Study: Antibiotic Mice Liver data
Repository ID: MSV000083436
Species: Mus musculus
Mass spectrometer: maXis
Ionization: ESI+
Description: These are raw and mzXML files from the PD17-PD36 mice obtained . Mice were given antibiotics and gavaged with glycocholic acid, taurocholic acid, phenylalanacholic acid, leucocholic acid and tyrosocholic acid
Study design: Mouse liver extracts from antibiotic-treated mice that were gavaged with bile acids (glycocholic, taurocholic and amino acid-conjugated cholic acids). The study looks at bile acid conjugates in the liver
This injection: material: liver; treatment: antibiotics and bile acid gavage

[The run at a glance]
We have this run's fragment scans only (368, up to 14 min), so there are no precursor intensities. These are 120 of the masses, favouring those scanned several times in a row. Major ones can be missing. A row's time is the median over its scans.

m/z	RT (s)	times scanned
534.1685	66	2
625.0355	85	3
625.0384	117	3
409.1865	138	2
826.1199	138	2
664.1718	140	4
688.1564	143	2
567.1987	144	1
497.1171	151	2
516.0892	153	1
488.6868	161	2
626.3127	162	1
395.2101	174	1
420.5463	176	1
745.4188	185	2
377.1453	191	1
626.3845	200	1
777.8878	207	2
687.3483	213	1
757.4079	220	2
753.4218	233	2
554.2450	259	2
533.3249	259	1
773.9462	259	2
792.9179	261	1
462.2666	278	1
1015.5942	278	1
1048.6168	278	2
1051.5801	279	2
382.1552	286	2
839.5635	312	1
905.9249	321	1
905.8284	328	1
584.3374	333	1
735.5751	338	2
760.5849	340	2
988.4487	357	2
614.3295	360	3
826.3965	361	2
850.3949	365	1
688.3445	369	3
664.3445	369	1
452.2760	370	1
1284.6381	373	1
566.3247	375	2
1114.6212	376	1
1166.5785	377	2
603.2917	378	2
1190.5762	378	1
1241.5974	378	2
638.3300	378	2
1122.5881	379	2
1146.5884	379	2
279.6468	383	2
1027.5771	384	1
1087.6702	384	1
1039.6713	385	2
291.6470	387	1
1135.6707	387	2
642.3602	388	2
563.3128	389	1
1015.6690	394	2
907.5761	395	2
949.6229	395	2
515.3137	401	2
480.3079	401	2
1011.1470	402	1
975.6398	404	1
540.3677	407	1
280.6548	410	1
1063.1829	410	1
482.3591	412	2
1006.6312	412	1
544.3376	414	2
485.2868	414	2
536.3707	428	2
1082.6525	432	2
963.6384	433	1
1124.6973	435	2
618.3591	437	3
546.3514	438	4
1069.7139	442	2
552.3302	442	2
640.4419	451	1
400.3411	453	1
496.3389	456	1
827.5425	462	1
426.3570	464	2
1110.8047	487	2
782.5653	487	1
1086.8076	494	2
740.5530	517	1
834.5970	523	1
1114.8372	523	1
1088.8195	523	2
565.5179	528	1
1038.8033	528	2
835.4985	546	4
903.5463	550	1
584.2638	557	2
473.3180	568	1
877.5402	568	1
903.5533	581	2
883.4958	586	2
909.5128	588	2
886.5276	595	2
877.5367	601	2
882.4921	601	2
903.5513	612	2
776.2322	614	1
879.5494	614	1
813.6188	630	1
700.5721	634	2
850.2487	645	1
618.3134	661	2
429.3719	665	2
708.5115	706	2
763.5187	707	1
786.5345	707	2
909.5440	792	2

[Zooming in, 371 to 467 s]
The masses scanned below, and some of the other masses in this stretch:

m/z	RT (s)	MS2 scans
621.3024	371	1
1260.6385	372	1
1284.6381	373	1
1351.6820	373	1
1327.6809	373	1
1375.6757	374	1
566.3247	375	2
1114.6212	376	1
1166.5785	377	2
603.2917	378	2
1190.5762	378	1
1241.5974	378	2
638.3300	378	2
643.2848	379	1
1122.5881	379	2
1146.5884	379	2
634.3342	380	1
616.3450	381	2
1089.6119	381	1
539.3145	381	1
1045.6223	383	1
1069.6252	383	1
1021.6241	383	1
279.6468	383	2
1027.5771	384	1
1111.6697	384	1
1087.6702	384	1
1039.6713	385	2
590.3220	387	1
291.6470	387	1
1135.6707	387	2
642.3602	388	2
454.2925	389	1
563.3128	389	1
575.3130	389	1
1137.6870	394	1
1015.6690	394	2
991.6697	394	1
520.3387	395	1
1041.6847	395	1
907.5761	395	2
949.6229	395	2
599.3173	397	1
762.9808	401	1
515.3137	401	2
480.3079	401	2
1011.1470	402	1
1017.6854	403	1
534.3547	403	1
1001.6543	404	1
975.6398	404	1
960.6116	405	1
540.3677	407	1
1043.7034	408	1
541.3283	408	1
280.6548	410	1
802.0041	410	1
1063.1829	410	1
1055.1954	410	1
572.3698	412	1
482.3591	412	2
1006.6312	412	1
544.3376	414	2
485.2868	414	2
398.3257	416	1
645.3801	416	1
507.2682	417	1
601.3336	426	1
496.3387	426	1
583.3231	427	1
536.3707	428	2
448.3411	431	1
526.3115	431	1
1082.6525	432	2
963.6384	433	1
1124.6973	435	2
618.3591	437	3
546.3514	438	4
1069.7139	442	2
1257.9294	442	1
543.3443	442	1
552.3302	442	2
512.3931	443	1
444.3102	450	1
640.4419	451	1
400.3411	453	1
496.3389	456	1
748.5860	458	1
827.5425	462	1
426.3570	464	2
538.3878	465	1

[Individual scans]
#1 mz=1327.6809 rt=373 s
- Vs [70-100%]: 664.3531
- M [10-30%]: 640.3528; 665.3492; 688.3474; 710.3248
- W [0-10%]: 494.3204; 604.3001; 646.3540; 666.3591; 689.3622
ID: Ion formula probably C62H109N2O24P2+. This ion alone may not settle the call. Some main peaks are unassigned, so the spectrum may be mixed.

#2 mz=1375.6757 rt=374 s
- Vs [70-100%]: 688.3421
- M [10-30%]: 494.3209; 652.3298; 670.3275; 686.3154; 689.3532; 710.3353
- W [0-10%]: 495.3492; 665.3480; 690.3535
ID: Ion formula probably C66H109N2O24P2+. This ion alone may not settle the call. Some main peaks are unassigned, so the spectrum may be mixed.

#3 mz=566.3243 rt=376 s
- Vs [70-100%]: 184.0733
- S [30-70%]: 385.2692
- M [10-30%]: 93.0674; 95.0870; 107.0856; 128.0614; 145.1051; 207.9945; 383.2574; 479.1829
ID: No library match. No confident formula. Small ions: 107.0856 C8H11+.

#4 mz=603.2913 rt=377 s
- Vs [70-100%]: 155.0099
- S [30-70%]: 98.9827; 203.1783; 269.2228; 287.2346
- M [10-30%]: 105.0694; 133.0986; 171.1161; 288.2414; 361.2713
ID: Ion formula probably C29H48O11P+. Estimated probability 0.69.
Peaks:
- 105.0694: C8H9+
- 155.0099: C3H8O5P+
- 171.1161: C13H15+
- 203.1783: C15H23+
- 361.2713: C23H37O3+

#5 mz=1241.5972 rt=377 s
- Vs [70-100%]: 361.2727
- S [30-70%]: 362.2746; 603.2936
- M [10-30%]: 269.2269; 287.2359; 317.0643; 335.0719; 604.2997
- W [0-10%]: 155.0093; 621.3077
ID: Ion formula probably C58H99O24P2+. Estimated probability 0.83.
Peaks:
- 155.0093: C3H8O5P+
- 287.2359: C20H31O+
- 335.0719: C9H20O11P+
- 361.2727: C23H37O3+

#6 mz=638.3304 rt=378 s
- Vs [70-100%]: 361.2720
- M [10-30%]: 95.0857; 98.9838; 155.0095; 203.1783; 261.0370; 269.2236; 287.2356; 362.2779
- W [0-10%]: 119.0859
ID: A weak lead: LPI 20:4, C29H49O12P, [M+NH4]+. Estimated probability 0.56.
Peaks:
- 95.0857: C7H11+
- 98.9838: H4O4P+
- 119.0859: C9H11+
- 155.0095: C3H8O5P+
- 203.1783: C15H23+
- 261.0370: C6H14O9P+
- 287.2356: C20H31O+
- 361.2720: C23H37O3+

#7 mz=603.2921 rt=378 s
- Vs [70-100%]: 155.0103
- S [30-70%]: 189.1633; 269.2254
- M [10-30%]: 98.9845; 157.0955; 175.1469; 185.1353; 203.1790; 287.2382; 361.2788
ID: Ion formula probably C29H48O11P+. Estimated probability 0.73.
Peaks:
- 98.9845: H4O4P+
- 155.0103: C3H8O5P+
- 175.1469: C13H19+
- 189.1633: C14H21+
- 203.1790: C15H23+
- 269.2254: C20H29+

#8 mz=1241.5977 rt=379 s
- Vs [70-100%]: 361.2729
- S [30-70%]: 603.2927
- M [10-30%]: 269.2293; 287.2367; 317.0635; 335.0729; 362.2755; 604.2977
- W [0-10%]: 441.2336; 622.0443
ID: Elutes with scan 6, and the two masses fit one molecule, C29H49O12P, as [M+NH4]+ there and [2M+H]+ here. So this ion is probably C58H99O24P2+.
Peaks:
- 287.2367: C20H31O+
- 361.2729: C23H37O3+

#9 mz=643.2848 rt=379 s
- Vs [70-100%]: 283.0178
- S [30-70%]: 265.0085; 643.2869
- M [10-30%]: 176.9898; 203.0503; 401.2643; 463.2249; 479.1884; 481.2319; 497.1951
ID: Appears at about the same time as scan 6, and the two masses fit one molecule, C29H49O12P, as [M+NH4]+ there and [M+Na]+ here. From this scan alone: Level 4: C32H40F2N6O4S | [M+H]+.

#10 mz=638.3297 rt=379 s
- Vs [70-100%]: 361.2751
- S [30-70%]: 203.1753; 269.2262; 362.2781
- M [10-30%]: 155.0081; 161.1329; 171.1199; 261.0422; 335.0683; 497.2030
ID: Ion formula probably C29H53NO12P+. This ion alone may not settle the call.

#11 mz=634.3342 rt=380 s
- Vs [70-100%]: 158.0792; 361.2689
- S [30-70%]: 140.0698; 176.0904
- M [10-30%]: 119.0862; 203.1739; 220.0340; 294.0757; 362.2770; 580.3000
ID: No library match. No confident formula. Precursor loses 3 H2O to 580.3000. Small ions: 140.0698 C7H10NO2+.

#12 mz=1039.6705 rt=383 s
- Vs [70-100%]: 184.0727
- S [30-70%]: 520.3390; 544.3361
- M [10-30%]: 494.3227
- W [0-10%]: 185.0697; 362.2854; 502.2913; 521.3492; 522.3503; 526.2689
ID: Ion formula probably C52H101N2O14P2+. A better scan would help confirm this. Estimated probability 0.86.
Peaks:
- 185.0697: C11H9N2O+

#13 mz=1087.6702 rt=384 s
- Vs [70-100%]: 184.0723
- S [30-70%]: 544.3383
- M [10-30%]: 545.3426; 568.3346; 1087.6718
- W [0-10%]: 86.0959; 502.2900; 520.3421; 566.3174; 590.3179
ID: Composition C56H101N2O14P2+; not identified further. Estimated probability 0.95.
Peaks:
- 86.0959: C5H12N+
- 502.2900: C25H45NO7P+
- 1087.6718: C56H101N2O14P2+ (precursor)

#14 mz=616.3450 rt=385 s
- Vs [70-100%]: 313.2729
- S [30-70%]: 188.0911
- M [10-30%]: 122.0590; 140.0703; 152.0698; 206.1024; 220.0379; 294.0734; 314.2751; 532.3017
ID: C27H55NO12P+; most likely C27H54NO12P as [M+H]+. No structure assigned. Estimated probability 0.90.
Peaks:
- 122.0590: C7H8NO+
- 140.0703: C7H10NO2+
- 152.0698: C8H10NO2+
- 188.0911: C8H14NO4+
- 206.1024: C8H16NO5+
- 294.0734: C10H17NO7P+
- 313.2729: C19H37O3+
- 532.3017: C26H47NO8P+
Ranked candidates for C27H54NO12P [M+H]+:
- CCCCCCCCCCCCCCCC(=O)OCC(O)COP(=O)(O)OCCNCC1(O)OCC(O)C(O)C1O, p=0.41
- CCCCCCCCCCCCCCCC(=O)OC(CO)COP(=O)(O)OCCNCC1(O)OCC(O)C(O)C1O, p=0.13
- none of these, p=0.46

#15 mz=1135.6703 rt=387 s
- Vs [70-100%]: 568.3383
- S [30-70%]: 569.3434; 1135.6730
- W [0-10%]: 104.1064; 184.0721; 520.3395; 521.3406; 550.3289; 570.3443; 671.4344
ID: Composition C60H101N2O14P2+; not identified further. Some main peaks are unassigned, so the spectrum may be mixed.

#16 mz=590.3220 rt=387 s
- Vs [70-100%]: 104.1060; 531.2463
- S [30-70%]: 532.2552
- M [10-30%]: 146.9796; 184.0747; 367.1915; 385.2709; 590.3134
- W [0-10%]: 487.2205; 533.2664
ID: A weak lead: LPC 22:6, C30H50NO7P, [M+Na]+. Estimated probability 0.61.
Peaks:
- 104.1060: C5H14NO+
- 487.2205: C25H37NaO6P+
- 531.2463: C27H41NaO7P+ (C3H9N lost)
- 532.2552: C27H42NaO7P+•
- 590.3134: C30H50NNaO7P+ (precursor)

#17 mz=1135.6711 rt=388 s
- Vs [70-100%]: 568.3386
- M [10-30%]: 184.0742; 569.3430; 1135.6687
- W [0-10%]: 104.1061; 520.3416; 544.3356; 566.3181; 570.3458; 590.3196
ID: Appears at about the same time as scan 16, and together they fit one molecule, C30H50NO7P, as [M+Na]+ there and [2M+H]+ here. The ion is then C60H101N2O14P2+.

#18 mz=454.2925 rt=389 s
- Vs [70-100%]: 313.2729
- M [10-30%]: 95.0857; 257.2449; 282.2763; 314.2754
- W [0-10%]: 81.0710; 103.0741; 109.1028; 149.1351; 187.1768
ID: lysophosphatidylethanolamine; LPE 16:0; C21H44NO7P; [M+H]+.
Peaks:
- 95.0857: C7H11+
- 103.0741: C5H11O2+
- 313.2729: C19H37O3+

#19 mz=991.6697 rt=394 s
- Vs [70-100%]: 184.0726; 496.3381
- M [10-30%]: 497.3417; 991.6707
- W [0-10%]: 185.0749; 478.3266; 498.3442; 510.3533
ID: Composition C48H101N2O14P2+; not identified further. Estimated probability 0.98. Likely class: Glycerophospholipids.
Peaks:
- 496.3381: C24H51NO7P+
- 991.6707: C48H101N2O14P2+ (precursor)

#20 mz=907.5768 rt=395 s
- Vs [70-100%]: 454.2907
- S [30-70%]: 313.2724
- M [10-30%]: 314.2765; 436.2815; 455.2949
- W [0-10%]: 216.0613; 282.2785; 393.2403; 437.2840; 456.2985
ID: Composition C42H89N2O14P2+; not identified further. Estimated probability 1.00.
Peaks:
- 282.2785: C18H36NO+
- 313.2724: C19H37O3+
- 454.2907: C21H45NO7P+

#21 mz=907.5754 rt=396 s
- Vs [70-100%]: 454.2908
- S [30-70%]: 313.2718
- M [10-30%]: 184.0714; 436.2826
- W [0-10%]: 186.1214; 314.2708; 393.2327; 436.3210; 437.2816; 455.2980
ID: Composition C42H89N2O14P2+; not identified further. Estimated probability 1.00.
Peaks:
- 313.2718: C19H37O3+
- 436.2826: C28H38NO3+
- 454.2908: C21H45NO7P+

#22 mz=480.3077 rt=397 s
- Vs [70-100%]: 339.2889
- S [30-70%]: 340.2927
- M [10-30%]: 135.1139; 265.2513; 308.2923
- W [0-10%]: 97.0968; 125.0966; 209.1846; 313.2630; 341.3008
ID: Lipid: LPE 18:1 (C23H46NO7P, [M+H]+). The chain is known only by its carbons and double bonds.
Peaks:
- 265.2513: C18H33O+
- 339.2889: C21H39O3+

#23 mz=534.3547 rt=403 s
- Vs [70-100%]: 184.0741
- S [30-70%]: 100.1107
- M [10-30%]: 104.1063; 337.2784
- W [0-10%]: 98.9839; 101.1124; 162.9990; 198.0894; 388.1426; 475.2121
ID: Lipid: LPC 19:2 (C27H52NO7P, [M+H]+). Double-bond position and branching are not determined.
Peaks:
- 98.9839: H4O4P+
- 100.1107: C6H14N+
- 104.1063: C5H14NO+
- 162.9990: CH8O7P+

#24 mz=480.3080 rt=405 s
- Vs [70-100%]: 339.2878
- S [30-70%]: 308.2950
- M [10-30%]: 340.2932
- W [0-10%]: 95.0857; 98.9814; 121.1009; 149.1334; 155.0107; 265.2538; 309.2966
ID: Lipid: LPE 18:1 (C23H46NO7P, [M+H]+). Double-bond position and branching are not determined.
Peaks:
- 95.0857: C7H11+
- 121.1009: C9H13+
- 155.0107: C3H8O5P+
- 339.2878: C21H39O3+

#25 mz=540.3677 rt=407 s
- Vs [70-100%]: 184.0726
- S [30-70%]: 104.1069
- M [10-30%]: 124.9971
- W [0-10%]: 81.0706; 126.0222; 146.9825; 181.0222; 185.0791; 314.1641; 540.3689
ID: Ion formula probably C26H55NO8P+. The call may need more than this one scan. Estimated probability 0.57.
Peaks:
- 104.1069: C5H14NO+
- 540.3689: C26H55NO8P+ (precursor)

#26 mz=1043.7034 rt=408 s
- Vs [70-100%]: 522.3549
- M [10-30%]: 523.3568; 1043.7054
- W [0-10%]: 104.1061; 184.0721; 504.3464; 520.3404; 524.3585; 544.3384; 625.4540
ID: Composition C52H105N2O14P2+; not identified further. Some main peaks are unassigned, so the spectrum may be mixed.

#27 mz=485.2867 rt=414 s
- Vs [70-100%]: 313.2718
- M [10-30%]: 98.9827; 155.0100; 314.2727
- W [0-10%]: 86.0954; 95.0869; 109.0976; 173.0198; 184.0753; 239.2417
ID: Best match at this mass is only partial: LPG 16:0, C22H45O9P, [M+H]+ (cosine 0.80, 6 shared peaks). No confident formula. Small ions: 86.0954 C5H12N+.

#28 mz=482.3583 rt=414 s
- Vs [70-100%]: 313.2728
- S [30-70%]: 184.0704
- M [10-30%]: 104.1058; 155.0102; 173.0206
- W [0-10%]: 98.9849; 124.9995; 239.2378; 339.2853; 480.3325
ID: A weak lead: LPC O-16:0, C24H52NO6P, [M+H]+. A better scan would help confirm this. Estimated probability 0.66.
Peaks:
- 104.1058: C5H14NO+
- 124.9995: C2H6O4P+
- 155.0102: C3H8O5P+
- 173.0206: C3H10O6P+
- 313.2728: C19H37O3+

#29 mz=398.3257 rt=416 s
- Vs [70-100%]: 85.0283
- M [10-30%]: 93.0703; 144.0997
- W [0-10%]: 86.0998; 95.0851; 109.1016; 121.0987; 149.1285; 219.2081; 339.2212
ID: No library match. Ranked ion formulas (unconfirmed): C23H44NO4+, score 0.11. Small ions: 149.1285 C6H17N2O2+, 95.0851 C7H11+, 85.0283 C4H5O2+.

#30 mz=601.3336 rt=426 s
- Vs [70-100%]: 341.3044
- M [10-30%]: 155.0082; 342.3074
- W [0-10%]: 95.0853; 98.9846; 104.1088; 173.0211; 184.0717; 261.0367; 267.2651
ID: Probably LPI 18:0, C27H53O12P, as [M+H]+. Estimated probability 0.77.
Peaks:
- 98.9846: H4O4P+
- 173.0211: C3H10O6P+
- 261.0367: C6H14O9P+
- 341.3044: C21H41O3+

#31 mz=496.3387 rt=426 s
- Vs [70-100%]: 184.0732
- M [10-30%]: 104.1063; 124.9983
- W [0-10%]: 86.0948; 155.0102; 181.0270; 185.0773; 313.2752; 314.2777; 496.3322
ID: LPC 16:0, C24H50NO7P, [M+H]+; lysophosphatidylcholine by its class-specific fragments. Branching and the place of the chain on the backbone are not determined.
Peaks:
- 104.1063: C5H14NO+
- 496.3322: C24H51NO7P+ (precursor)

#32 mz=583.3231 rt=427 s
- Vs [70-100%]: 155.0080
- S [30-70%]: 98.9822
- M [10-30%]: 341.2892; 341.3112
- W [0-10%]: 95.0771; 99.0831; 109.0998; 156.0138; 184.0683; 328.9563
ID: Comes out with scan 30, and together they fit one molecule, C27H53O12P, as [M+H]+ there and [M+H-H2O]+ here. That would make the ion C27H52O11P+.

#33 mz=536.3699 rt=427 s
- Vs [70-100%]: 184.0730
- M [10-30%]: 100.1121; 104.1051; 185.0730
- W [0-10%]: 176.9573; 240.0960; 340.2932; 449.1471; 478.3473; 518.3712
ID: [M+H]+ of LPC 19:1, C27H54NO7P (rule-based lipid annotation). Double-bond position and branching are not determined.
Peaks:
- 100.1121: C6H14N+
- 176.9573: C4H2O6P+

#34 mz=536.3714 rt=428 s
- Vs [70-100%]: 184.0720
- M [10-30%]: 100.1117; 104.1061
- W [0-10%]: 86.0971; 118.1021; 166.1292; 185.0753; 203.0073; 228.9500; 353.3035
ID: LPC 19:1, C27H54NO7P, [M+H]+; lysophosphatidylcholine by its class-specific fragments. Double-bond position and branching are not determined.
Peaks:
- 100.1117: C6H14N+
- 104.1061: C5H14NO+

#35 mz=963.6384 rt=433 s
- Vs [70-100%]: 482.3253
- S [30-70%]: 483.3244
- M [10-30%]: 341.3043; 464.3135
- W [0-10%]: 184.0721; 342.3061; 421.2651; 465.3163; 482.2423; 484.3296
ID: Composition C46H97N2O14P2+; not identified further. Estimated probability 0.95.
Peaks:
- 341.3043: C21H41O3+
- 482.3253: C30H44NO4+

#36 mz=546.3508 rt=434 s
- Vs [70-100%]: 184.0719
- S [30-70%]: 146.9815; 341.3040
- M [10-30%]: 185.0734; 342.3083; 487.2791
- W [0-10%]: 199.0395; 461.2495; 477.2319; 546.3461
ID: Composition C26H54NNaO7P+; not identified further. Estimated probability 1.00. Likely class: Glycerophospholipids.
Peaks:
- 146.9815: C2H5NaO4P+
- 341.3040: C21H41O3+
- 487.2791: C23H45NaO7P+ (C3H9N lost)
- 546.3461: C26H54NNaO7P+ (precursor)

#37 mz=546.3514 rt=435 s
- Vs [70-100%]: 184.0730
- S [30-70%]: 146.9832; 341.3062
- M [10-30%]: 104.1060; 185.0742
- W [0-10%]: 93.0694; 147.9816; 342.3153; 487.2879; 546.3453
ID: Composition C26H54NNaO7P+; not identified further. Estimated probability 1.00.
Peaks:
- 93.0694: C7H9+
- 104.1060: C5H14NO+
- 146.9832: C4H4O4P+
- 341.3062: C24H39N+•
- 342.3153: C24H40N+
- 546.3453: C26H54NNaO7P+ (precursor)

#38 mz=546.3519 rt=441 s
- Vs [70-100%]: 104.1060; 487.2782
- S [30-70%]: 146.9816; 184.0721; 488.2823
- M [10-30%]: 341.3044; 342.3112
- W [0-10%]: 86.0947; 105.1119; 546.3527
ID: Tentative: LPC 18:0 (C26H54NO7P, [M+Na]+).
Peaks:
- 104.1060: C5H14NO+
- 146.9816: C2H5NaO4P+
- 341.3044: C21H41O3+
- 487.2782: C23H45NaO7P+ (C3H9N lost)
- 546.3527: C26H54NNaO7P+ (precursor)

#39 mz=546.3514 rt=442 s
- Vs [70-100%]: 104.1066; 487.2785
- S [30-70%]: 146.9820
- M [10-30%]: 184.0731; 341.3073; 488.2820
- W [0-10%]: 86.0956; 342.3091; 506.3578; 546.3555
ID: Composition C26H54NNaO7P+; not identified further. Estimated probability 1.00. Likely class: Glycerophospholipids.
Peaks:
- 86.0956: C5H12N+
- 104.1066: C5H14NO+
- 146.9820: C2H5NaO4P+
- 341.3073: C24H39N+•
- 487.2785: C23H45NaO7P+ (C3H9N lost)
- 546.3555: C26H54NNaO7P+ (precursor)

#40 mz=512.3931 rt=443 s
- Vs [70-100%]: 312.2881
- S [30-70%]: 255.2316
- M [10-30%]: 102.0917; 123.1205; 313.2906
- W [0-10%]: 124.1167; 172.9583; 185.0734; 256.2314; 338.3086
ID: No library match. Ranked ion formulas (unconfirmed): C29H54NO6+, score 0.35.

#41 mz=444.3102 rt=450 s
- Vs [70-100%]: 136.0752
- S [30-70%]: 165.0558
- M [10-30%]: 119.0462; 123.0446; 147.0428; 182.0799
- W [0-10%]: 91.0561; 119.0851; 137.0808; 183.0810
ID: C27H41NO4, seen as [M+H]+: FA 18:2 amide of tyrosine. The chain is known only by its carbons and double bonds.
Peaks:
- 119.0851: C9H11+
- 123.0446: C7H7O2+
- 136.0752: C8H10NO+
- 147.0428: C9H7O2+
- 165.0558: C12H7N+•
- 182.0799: C9H12NO3+

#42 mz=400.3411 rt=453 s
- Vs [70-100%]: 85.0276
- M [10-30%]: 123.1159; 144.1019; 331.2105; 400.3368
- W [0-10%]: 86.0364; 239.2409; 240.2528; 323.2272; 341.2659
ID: [M+H]+ of CAR 16:0, C23H45NO4 (rule-based lipid annotation).
Peaks:
- 85.0276: C4H5O2+
- 123.1159: C9H15+
- 144.1019: C7H14NO2+
- 400.3368: C23H46NO4+ (precursor)

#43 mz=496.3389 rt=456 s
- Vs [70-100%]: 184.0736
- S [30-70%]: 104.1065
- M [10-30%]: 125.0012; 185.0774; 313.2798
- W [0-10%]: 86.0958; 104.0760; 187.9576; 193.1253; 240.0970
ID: [M+H]+ of LPC 16:0, C24H50NO7P (rule-based lipid annotation).
Peaks:
- 86.0958: C5H12N+
- 104.1065: C5H14NO+

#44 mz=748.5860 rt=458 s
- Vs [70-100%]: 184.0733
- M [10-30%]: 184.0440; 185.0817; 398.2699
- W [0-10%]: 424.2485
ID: Fragments are those of a phosphatidylcholine. Mass fits PC 33:0, C41H82NO8P, as [M+H]+.

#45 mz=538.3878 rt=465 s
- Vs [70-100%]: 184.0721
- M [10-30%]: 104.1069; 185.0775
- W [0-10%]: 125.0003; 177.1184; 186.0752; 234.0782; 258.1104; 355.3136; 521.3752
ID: lysophosphatidylcholine; LPC 19:0; C27H56NO7P; [M+H]+. Branching and the place of the chain on the backbone are not determined.
Peaks:
- 104.1069: C5H14NO+

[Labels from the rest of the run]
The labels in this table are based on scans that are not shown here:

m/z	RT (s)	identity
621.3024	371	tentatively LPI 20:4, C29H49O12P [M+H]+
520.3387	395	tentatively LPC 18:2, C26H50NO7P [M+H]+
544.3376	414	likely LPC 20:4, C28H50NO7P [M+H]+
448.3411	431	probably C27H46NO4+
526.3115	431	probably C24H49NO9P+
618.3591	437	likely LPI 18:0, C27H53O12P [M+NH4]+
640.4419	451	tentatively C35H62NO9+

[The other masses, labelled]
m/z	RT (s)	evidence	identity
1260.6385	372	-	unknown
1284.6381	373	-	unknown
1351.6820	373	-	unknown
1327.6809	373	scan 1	tentatively C62H109N2O24P2+ (the spectrum may be mixed)
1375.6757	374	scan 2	tentatively C66H109N2O24P2+ (the spectrum may be mixed)
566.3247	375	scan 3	unknown
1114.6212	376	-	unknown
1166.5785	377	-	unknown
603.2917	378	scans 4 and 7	tentatively C29H48O11P+
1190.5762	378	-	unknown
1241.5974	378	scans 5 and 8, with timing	probably [2M+H]+ of the molecule that gives 638.3300 (tentatively LPI 20:4)
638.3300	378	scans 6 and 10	tentatively LPI 20:4, C29H49O12P [M+NH4]+
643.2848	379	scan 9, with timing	probably C32H40F2N6O4S [M+H]+, though it may just be [M+Na]+ of the molecule that gives 638.3300 (tentatively LPI 20:4)
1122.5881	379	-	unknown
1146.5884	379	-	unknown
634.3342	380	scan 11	unknown
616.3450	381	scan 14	probably C27H54NO12P [M+H]+
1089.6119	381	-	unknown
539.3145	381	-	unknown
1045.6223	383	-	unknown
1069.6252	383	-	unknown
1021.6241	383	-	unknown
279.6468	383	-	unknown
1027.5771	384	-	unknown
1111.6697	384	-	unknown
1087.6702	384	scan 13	C56H101N2O14P2+
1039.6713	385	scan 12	tentatively C52H101N2O14P2+
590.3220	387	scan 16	tentatively LPC 22:6, C30H50NO7P [M+Na]+
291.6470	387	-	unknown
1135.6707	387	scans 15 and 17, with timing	probably [2M+H]+ of the molecule that gives 590.3220 (tentatively LPC 22:6)
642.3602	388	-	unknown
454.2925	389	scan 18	LPE 16:0, C21H44NO7P [M+H]+
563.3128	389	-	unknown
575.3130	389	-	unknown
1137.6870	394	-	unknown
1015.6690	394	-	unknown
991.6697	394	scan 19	C48H101N2O14P2+
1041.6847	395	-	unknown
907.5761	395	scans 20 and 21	C42H89N2O14P2+
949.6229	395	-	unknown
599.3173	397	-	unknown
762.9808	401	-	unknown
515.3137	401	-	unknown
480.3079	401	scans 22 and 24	LPE 18:1, C23H46NO7P [M+H]+
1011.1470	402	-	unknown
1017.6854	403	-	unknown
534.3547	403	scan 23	LPC 19:2, C27H52NO7P [M+H]+
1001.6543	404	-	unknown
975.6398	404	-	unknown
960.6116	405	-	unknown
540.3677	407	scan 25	tentatively C26H55NO8P+
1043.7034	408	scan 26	probably C52H105N2O14P2+ (the spectrum may be mixed)
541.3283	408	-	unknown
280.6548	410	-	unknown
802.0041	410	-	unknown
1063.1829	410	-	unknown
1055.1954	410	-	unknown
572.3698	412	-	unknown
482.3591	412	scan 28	tentatively LPC O-16:0, C24H52NO6P [M+H]+
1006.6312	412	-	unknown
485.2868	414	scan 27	unknown
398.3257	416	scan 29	unknown
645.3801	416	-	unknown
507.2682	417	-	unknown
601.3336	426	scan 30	likely LPI 18:0, C27H53O12P [M+H]+
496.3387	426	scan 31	LPC 16:0, C24H50NO7P [M+H]+
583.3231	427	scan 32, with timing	probably [M+H-H2O]+ of the molecule that gives 601.3336 (likely LPI 18:0)
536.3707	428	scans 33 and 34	LPC 19:1, C27H54NO7P [M+H]+
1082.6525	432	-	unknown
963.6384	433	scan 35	C46H97N2O14P2+
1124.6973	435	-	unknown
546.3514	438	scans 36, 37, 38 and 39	tentatively LPC 18:0 or an isomer, C26H54NO7P [M+Na]+
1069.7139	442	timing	probably [2M+Na]+ of the molecule that gives 546.3514 (tentatively LPC 18:0 or an isomer)
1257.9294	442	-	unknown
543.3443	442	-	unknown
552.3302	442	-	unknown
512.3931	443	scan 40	unknown
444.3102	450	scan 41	putatively FA 18:2 amide of tyrosine, C27H41NO4 [M+H]+
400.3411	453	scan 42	CAR 16:0, C23H45NO4 [M+H]+
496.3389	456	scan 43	LPC 16:0, C24H50NO7P [M+H]+
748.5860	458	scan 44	PC 33:0, C41H82NO8P [M+H]+
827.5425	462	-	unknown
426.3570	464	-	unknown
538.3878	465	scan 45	LPC 19:0, C27H56NO7P [M+H]+

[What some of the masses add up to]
- At 378 s, 2 masses probably come from one molecule, tentatively LPI 20:4 (C29H49O12P): 638.3300 [M+NH4]+ and 1241.5974 [2M+H]+.
- At 387 s, 2 masses probably come from one molecule, tentatively LPC 22:6 (C30H50NO7P): 590.3220 [M+Na]+ and 1135.6707 [2M+H]+.
- At 426 s, 2 masses probably come from one molecule, likely LPI 18:0 (C27H53O12P): 601.3336 [M+H]+ and 583.3231 [M+H-H2O]+.
- At 438 s, 2 masses probably come from one molecule, tentatively LPC 18:0 or an isomer (C26H54NO7P): 546.3514 [M+Na]+ and 1069.7139 [2M+Na]+.